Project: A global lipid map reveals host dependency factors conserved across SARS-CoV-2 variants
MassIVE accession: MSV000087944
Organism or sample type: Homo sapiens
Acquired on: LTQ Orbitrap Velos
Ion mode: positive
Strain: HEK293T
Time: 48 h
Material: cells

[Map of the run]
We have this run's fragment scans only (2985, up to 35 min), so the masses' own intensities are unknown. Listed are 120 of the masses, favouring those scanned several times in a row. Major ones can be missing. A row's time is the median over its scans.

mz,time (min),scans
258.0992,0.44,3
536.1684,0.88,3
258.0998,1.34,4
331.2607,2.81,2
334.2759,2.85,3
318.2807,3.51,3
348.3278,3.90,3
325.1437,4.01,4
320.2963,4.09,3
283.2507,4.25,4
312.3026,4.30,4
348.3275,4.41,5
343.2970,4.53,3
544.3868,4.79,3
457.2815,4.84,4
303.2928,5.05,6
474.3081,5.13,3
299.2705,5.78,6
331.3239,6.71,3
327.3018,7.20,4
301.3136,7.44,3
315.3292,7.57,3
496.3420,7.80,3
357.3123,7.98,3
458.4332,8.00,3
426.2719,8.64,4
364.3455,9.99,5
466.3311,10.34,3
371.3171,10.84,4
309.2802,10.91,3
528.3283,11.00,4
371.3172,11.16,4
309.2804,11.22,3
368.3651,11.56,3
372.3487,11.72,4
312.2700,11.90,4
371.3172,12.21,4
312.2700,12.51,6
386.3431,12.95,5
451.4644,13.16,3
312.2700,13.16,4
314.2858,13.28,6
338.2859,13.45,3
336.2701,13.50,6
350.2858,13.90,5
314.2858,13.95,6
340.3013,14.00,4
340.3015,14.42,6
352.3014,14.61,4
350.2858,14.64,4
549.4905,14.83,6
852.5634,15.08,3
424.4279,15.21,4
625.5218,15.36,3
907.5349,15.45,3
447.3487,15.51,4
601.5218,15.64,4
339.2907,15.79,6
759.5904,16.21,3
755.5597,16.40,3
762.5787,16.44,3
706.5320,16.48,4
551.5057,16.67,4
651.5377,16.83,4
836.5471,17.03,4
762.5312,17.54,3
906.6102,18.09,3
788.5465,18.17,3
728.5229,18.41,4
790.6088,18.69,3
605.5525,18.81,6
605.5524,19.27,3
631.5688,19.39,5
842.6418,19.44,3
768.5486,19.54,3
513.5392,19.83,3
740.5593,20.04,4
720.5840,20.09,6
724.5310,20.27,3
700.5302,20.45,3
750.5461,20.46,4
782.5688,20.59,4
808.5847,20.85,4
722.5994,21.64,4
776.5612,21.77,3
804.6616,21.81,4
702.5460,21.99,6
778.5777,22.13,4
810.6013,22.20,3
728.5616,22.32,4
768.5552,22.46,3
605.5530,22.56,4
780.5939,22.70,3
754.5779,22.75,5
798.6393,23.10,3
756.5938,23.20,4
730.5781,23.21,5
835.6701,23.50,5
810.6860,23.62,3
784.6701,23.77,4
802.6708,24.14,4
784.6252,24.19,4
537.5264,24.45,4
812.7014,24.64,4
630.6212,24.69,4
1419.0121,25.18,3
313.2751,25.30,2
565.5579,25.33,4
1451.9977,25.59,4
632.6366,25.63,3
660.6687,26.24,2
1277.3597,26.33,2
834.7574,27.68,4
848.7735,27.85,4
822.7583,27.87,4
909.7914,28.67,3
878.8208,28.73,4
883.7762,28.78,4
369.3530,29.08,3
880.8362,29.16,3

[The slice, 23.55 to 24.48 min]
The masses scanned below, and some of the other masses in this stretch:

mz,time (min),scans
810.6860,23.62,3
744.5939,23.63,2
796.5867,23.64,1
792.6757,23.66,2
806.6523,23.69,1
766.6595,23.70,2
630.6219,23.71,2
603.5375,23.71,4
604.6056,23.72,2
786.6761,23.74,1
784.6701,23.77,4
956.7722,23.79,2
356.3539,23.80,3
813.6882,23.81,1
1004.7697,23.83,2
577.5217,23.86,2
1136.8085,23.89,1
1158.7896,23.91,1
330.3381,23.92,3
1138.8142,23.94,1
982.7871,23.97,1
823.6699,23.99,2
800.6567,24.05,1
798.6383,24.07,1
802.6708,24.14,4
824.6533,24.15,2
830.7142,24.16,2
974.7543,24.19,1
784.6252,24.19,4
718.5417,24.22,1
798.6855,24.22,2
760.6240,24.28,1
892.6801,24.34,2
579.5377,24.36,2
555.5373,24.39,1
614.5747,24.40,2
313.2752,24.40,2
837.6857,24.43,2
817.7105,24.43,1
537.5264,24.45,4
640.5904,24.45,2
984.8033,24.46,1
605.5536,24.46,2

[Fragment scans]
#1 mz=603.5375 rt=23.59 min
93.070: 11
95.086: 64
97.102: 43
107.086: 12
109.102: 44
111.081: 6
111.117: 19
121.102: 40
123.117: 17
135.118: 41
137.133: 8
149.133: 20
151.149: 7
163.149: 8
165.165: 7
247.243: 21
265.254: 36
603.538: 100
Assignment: Ion formula C39H71O4+; adduct and structure open. Confidence 1.00. Likely class: Glycerolipids.
Peaks: 93.070 C7H9+; 95.086 C7H11+; 97.102 C7H13+; 107.086 C8H11+; 109.102 C8H13+; 111.081 C7H11O+; 111.117 C8H15+; 121.102 C9H13+; 123.117 C9H15+; 135.118 C10H15+; 137.133 C10H17+; 149.133 C11H17+; 151.149 C11H19+; 163.149 C12H19+; 165.165 C12H21+; 247.243 C18H31+; 265.254 C18H33O+; 603.538 C39H71O4+ (precursor)

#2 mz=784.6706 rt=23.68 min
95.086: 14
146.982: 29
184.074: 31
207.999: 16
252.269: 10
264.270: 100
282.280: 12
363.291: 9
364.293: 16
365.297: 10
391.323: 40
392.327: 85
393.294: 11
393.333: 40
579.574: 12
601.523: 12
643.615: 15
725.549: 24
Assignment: Level 3: HexCer 18:1;O2/22:0 | C46H89NO8 | [M+H]+.
Peaks: 95.086 C7H11+; 252.269 C17H34N+; 264.270 C18H34N+; 282.280 C18H36NO+; 363.291 C23H39O3+; 391.323 C25H43O3+; 579.574 C38H75O3+

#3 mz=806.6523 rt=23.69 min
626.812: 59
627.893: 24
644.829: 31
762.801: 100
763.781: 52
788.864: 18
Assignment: Appears at about the same time as scan 2, and the two masses fit one molecule, C46H89NO8, as [M+H]+ there and [M+Na]+ here. That would make the ion C46H89NNaO8+.

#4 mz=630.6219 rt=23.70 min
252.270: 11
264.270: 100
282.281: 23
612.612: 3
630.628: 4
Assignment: Ion formula C42H80NO2+; adduct and structure open. Confidence 1.00. Likely class: Sphingolipids.
Peaks: 252.270 C17H34N+; 264.270 C18H34N+; 282.281 C18H36NO+; 630.628 C42H80NO2+ (precursor)

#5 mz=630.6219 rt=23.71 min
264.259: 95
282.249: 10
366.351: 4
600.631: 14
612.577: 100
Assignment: Best ion formula, uncertain: C42H80NO2+. This scan alone may not settle the call. Some main peaks are unassigned, so the spectrum may be mixed.

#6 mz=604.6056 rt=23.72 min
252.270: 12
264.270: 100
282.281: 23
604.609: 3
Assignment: Level 3: Cer 18:1;O2/22:0 | C40H79NO3 | [M+H-H2O]+.
Peaks: 252.270 C17H34N+; 264.270 C18H34N+; 282.281 C18H36NO+; 604.609 C40H78NO2+ (precursor)

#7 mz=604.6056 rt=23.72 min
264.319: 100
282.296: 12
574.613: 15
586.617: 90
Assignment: Ion formula C40H78NO2+; adduct and structure open. This scan alone may not settle the call. Some main peaks are unassigned, so the spectrum may be mixed.

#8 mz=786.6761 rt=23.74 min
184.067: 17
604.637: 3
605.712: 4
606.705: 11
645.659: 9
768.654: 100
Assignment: Best ion formula, uncertain: C46H90NO8+. The selected precursor is its M+2 isotope peak.

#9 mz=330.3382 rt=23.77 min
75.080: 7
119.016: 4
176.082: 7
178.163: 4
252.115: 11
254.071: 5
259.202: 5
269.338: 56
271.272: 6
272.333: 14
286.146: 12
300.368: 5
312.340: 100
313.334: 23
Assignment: Best ion formula, uncertain: C20H44NO2+. Some main peaks are unassigned, so the spectrum may be mixed.

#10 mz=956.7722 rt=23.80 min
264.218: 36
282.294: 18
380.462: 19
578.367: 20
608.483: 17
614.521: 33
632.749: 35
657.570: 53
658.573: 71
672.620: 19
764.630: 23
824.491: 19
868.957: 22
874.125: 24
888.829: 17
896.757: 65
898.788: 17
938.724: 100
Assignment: Best ion formula, uncertain: C62H102NO6+. This scan alone may not settle the call.

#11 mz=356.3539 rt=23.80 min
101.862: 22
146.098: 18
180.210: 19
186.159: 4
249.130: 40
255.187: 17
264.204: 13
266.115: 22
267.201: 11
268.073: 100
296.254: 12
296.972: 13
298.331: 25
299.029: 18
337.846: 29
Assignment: Best ion formula, uncertain: C22H46NO2+. Some main peaks are unassigned, so the spectrum may be mixed.

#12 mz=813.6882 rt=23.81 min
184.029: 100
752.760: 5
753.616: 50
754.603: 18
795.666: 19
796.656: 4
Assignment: Likely the lipid SM 42:2;O2 (C47H93N2O6P, [M+H]+). Confidence 0.84.
Peaks: 184.029 C8H9O3P+•

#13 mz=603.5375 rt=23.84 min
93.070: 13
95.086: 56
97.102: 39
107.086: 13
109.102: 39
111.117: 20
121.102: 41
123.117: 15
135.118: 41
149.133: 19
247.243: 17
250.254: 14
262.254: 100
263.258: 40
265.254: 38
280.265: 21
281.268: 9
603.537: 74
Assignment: Ion formula C39H71O4+; adduct and structure open. Confidence 0.96. Likely class: Glycerolipids. This scan alone may not settle the call.
Peaks: 93.070 C7H9+; 95.086 C7H11+; 97.102 C7H13+; 107.086 C8H11+; 109.102 C8H13+; 111.117 C8H15+; 121.102 C9H13+; 123.117 C9H15+; 135.118 C10H15+; 149.133 C11H17+; 247.243 C18H31+; 265.254 C18H33O+; 603.537 C39H71O4+ (precursor)

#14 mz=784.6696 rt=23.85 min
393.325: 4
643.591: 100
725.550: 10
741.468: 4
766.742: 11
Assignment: Ion C46H90NO8+, likely [M+H-H2O]+ of C46H91NO9; structure open. Confidence 0.77.
Peaks: 643.591 C39H79O6+

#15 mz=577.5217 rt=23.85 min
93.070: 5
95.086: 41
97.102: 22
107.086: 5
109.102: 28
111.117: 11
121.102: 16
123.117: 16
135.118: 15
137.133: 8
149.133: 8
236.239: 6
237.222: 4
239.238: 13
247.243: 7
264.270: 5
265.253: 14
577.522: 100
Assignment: Ion formula C37H69O4+; adduct and structure open. Confidence 1.00. Likely class: Glycerolipids.
Peaks: 93.070 C7H9+; 95.086 C7H11+; 97.102 C7H13+; 107.086 C8H11+; 109.102 C8H13+; 111.117 C8H15+; 121.102 C9H13+; 123.117 C9H15+; 135.118 C10H15+; 137.133 C10H17+; 149.133 C11H17+; 237.222 C16H29O+; 239.238 C16H31O+; 247.243 C18H31+; 265.253 C18H33O+; 577.522 C37H69O4+ (precursor)

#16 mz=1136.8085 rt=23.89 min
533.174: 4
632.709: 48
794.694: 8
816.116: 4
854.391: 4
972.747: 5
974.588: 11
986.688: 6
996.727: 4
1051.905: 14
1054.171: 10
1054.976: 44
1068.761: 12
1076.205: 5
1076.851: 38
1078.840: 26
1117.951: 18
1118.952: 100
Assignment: Best ion formula, uncertain: C60H114NO18+. This scan alone may not settle the call. Some main peaks are unassigned, so the spectrum may be mixed.

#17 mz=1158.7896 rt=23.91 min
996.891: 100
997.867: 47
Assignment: Best ion formula, uncertain: C60H113NNaO18+. Another ion of the same compound would help confirm this.

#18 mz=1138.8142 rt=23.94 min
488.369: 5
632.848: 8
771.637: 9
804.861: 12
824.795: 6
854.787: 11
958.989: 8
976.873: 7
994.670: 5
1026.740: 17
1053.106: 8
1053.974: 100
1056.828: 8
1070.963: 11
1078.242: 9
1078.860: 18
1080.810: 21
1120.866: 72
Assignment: Best ion formula, uncertain: C60H114NO18+. The selected precursor is its M+2 isotope peak.

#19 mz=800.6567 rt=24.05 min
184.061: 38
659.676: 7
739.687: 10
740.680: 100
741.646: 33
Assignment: Best ion formula, uncertain: C46H91NO7P+. This scan alone may not settle the call.

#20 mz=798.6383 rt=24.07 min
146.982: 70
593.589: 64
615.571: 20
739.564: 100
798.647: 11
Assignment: Likely the lipid PC O-36:0 (C44H90NO7P, [M+Na]+). Confidence 0.76.
Peaks: 146.982 C2H5NaO4P+; 593.589 C39H77O3+; 615.571 C39H76NaO3+; 739.564 C41H81NaO7P+ (C3H9N lost); 798.647 C44H90NNaO7P+ (precursor)

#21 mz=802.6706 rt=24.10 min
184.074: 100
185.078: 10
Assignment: [M+H]+ of PC O-38:1, C46H92NO7P (rule-based lipid annotation).
Peaks: 184.074 C5H15NO4P+

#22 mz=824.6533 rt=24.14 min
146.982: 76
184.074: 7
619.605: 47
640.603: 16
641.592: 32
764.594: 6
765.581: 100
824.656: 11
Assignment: Appears at about the same time as scan 21, and together they fit one molecule, C46H92NO7P, as [M+H]+ there and [M+Na]+ here. That would make the ion C46H92NNaO7P+.
Peaks: 146.982 C2H5NaO4P+; 619.605 C41H79O3+; 640.603 C41H79NNaO2+; 641.592 C43H77O3+; 765.581 C43H83NaO7P+ (C3H9N lost); 824.656 C46H92NNaO7P+ (precursor)

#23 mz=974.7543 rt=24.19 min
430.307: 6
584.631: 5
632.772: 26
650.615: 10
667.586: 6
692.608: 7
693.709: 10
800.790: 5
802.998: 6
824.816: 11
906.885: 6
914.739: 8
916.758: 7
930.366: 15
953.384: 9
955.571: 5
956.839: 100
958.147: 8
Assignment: Best ion formula, uncertain: C54H104NO13+. This scan alone may not settle the call. Some main peaks are unassigned, so the spectrum may be mixed.

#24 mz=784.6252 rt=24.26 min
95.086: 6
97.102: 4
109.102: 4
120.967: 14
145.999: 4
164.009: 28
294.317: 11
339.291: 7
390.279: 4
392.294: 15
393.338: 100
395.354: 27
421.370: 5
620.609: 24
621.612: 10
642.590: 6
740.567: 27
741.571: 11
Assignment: Ion C45H87NO7P+, likely [M+H]+ of C45H86NO7P; structure open. Confidence 0.99. Likely class: Glycerophospholipids.
Peaks: 95.086 C7H11+; 97.102 C7H13+; 109.102 C8H13+; 294.317 C20H40N+; 339.291 C21H39O3+; 392.294 C20H43NO4P+; 393.338 C25H45O3+; 395.354 C25H47O3+; 421.370 C27H49O3+

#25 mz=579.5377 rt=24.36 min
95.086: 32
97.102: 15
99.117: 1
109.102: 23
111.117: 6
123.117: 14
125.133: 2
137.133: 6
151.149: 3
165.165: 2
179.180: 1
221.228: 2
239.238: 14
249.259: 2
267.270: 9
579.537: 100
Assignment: Ion formula C37H71O4+; adduct and structure open. Confidence 1.00. Likely class: Glycerolipids.
Peaks: 95.086 C7H11+; 97.102 C7H13+; 99.117 C7H15+; 109.102 C8H13+; 111.117 C8H15+; 123.117 C9H15+; 125.133 C9H17+; 137.133 C10H17+; 151.149 C11H19+; 165.165 C12H21+; 221.228 C16H29+; 239.238 C16H31O+; 249.259 C18H33+; 267.270 C18H35O+; 579.537 C37H71O4+ (precursor)

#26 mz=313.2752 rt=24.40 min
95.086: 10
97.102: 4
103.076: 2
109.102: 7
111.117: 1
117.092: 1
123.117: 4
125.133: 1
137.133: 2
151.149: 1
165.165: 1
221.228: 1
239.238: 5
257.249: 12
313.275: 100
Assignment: Ion formula C19H37O3+; adduct and structure open. Confidence 1.00. Likely class: Glycerolipids.
Peaks: 95.086 C7H11+; 97.102 C7H13+; 103.076 C5H11O2+; 109.102 C8H13+; 111.117 C8H15+; 117.092 C6H13O2+; 123.117 C9H15+; 125.133 C9H17+; 137.133 C10H17+; 151.149 C11H19+; 165.165 C12H21+; 221.228 C16H29+ (C3H8O3 lost); 239.238 C16H31O+ (C3H6O2 lost); 257.249 C16H33O2+ (C3H4O lost); 313.275 C19H37O3+ (precursor)

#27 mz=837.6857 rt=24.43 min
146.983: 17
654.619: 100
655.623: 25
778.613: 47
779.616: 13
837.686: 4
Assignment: Ion C47H95N2NaO6P+, likely [M+Na]+ of C47H95N2O6P; structure open. Confidence 0.99. Likely class: Sphingolipids.
Peaks: 146.983 C2H5NaO4P+; 654.619 C42H81NNaO2+; 778.613 C44H86NNaO6P+ (C3H9N lost); 837.686 C47H95N2NaO6P+ (precursor)

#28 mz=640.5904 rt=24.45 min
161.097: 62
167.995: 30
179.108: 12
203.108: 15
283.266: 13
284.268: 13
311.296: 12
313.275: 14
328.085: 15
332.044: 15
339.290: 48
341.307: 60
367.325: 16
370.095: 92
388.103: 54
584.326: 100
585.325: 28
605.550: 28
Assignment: diacylglycerol; DG 18:0_18:1; C39H74O5; [M+NH4]+.
Peaks: 161.097 C11H13O+; 179.108 C11H15O2+; 203.108 C13H15O2+; 311.296 C20H39O2+; 313.275 C19H37O3+; 339.290 C21H39O3+; 341.307 C21H41O3+

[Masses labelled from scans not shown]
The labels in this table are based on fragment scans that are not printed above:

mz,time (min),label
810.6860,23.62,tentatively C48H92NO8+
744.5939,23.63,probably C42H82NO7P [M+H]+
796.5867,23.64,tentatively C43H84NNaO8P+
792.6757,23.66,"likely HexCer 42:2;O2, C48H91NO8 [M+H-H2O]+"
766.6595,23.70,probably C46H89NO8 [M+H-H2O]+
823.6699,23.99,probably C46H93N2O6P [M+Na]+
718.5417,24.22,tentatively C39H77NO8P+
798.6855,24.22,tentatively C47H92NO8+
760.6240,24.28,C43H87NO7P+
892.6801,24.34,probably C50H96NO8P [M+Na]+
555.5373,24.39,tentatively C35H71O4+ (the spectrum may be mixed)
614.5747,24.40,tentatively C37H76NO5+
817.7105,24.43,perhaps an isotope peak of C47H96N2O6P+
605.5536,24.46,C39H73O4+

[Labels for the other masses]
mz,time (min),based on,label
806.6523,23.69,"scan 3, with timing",probably [M+Na]+ of the molecule that gives 784.6701 (HexCer 18:1;O2/22:0)
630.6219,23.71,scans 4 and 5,C42H80NO2+
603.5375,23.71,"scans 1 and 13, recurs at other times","C39H71O4+ (perhaps background, or a peak's tail)"
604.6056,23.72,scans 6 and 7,"Cer 18:1;O2/22:0, C40H79NO3 [M+H-H2O]+"
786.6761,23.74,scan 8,perhaps an isotope peak of C46H90NO8+
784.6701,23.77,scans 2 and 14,"HexCer 18:1;O2/22:0, C46H89NO8 [M+H]+"
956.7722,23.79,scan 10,tentatively C62H102NO6+
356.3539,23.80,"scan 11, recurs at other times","tentatively C22H46NO2+ (the spectrum may be mixed) (perhaps background, or a peak's tail)"
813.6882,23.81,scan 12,"likely SM 42:2;O2, C47H93N2O6P [M+H]+"
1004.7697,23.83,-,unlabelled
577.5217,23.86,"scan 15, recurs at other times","C37H69O4+ (perhaps background, or a peak's tail)"
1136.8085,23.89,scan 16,tentatively C60H114NO18+ (the spectrum may be mixed)
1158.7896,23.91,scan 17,tentatively C60H113NNaO18+
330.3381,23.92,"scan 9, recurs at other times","tentatively C20H44NO2+ (the spectrum may be mixed) (perhaps background, or a peak's tail)"
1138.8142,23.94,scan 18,perhaps an isotope peak of C60H114NO18+
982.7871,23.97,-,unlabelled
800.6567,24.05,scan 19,tentatively C46H91NO7P+
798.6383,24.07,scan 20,"likely PC O-36:0, C44H90NO7P [M+Na]+"
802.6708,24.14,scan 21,"PC O-38:1, C46H92NO7P [M+H]+"
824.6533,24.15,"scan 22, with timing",probably [M+Na]+ of the molecule that gives 802.6708 (PC O-38:1)
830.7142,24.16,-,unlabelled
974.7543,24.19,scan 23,tentatively C54H104NO13+ (the spectrum may be mixed)
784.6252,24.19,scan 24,probably C45H86NO7P [M+H]+
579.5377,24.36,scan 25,C37H71O4+
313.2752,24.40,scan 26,C19H37O3+
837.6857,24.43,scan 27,probably C47H95N2O6P [M+Na]+
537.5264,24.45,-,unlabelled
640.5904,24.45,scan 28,"DG 18:0_18:1, C39H74O5 [M+NH4]+"
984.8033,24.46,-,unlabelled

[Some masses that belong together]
- At 23.77 min, 2 masses probably come from one molecule, HexCer 18:1;O2/22:0 (C46H89NO8): 784.6701 [M+H]+ and 806.6523 [M+Na]+.
- At 24.14 min, 2 masses probably come from one molecule, PC O-38:1 (C46H92NO7P): 802.6708 [M+H]+ and 824.6533 [M+Na]+.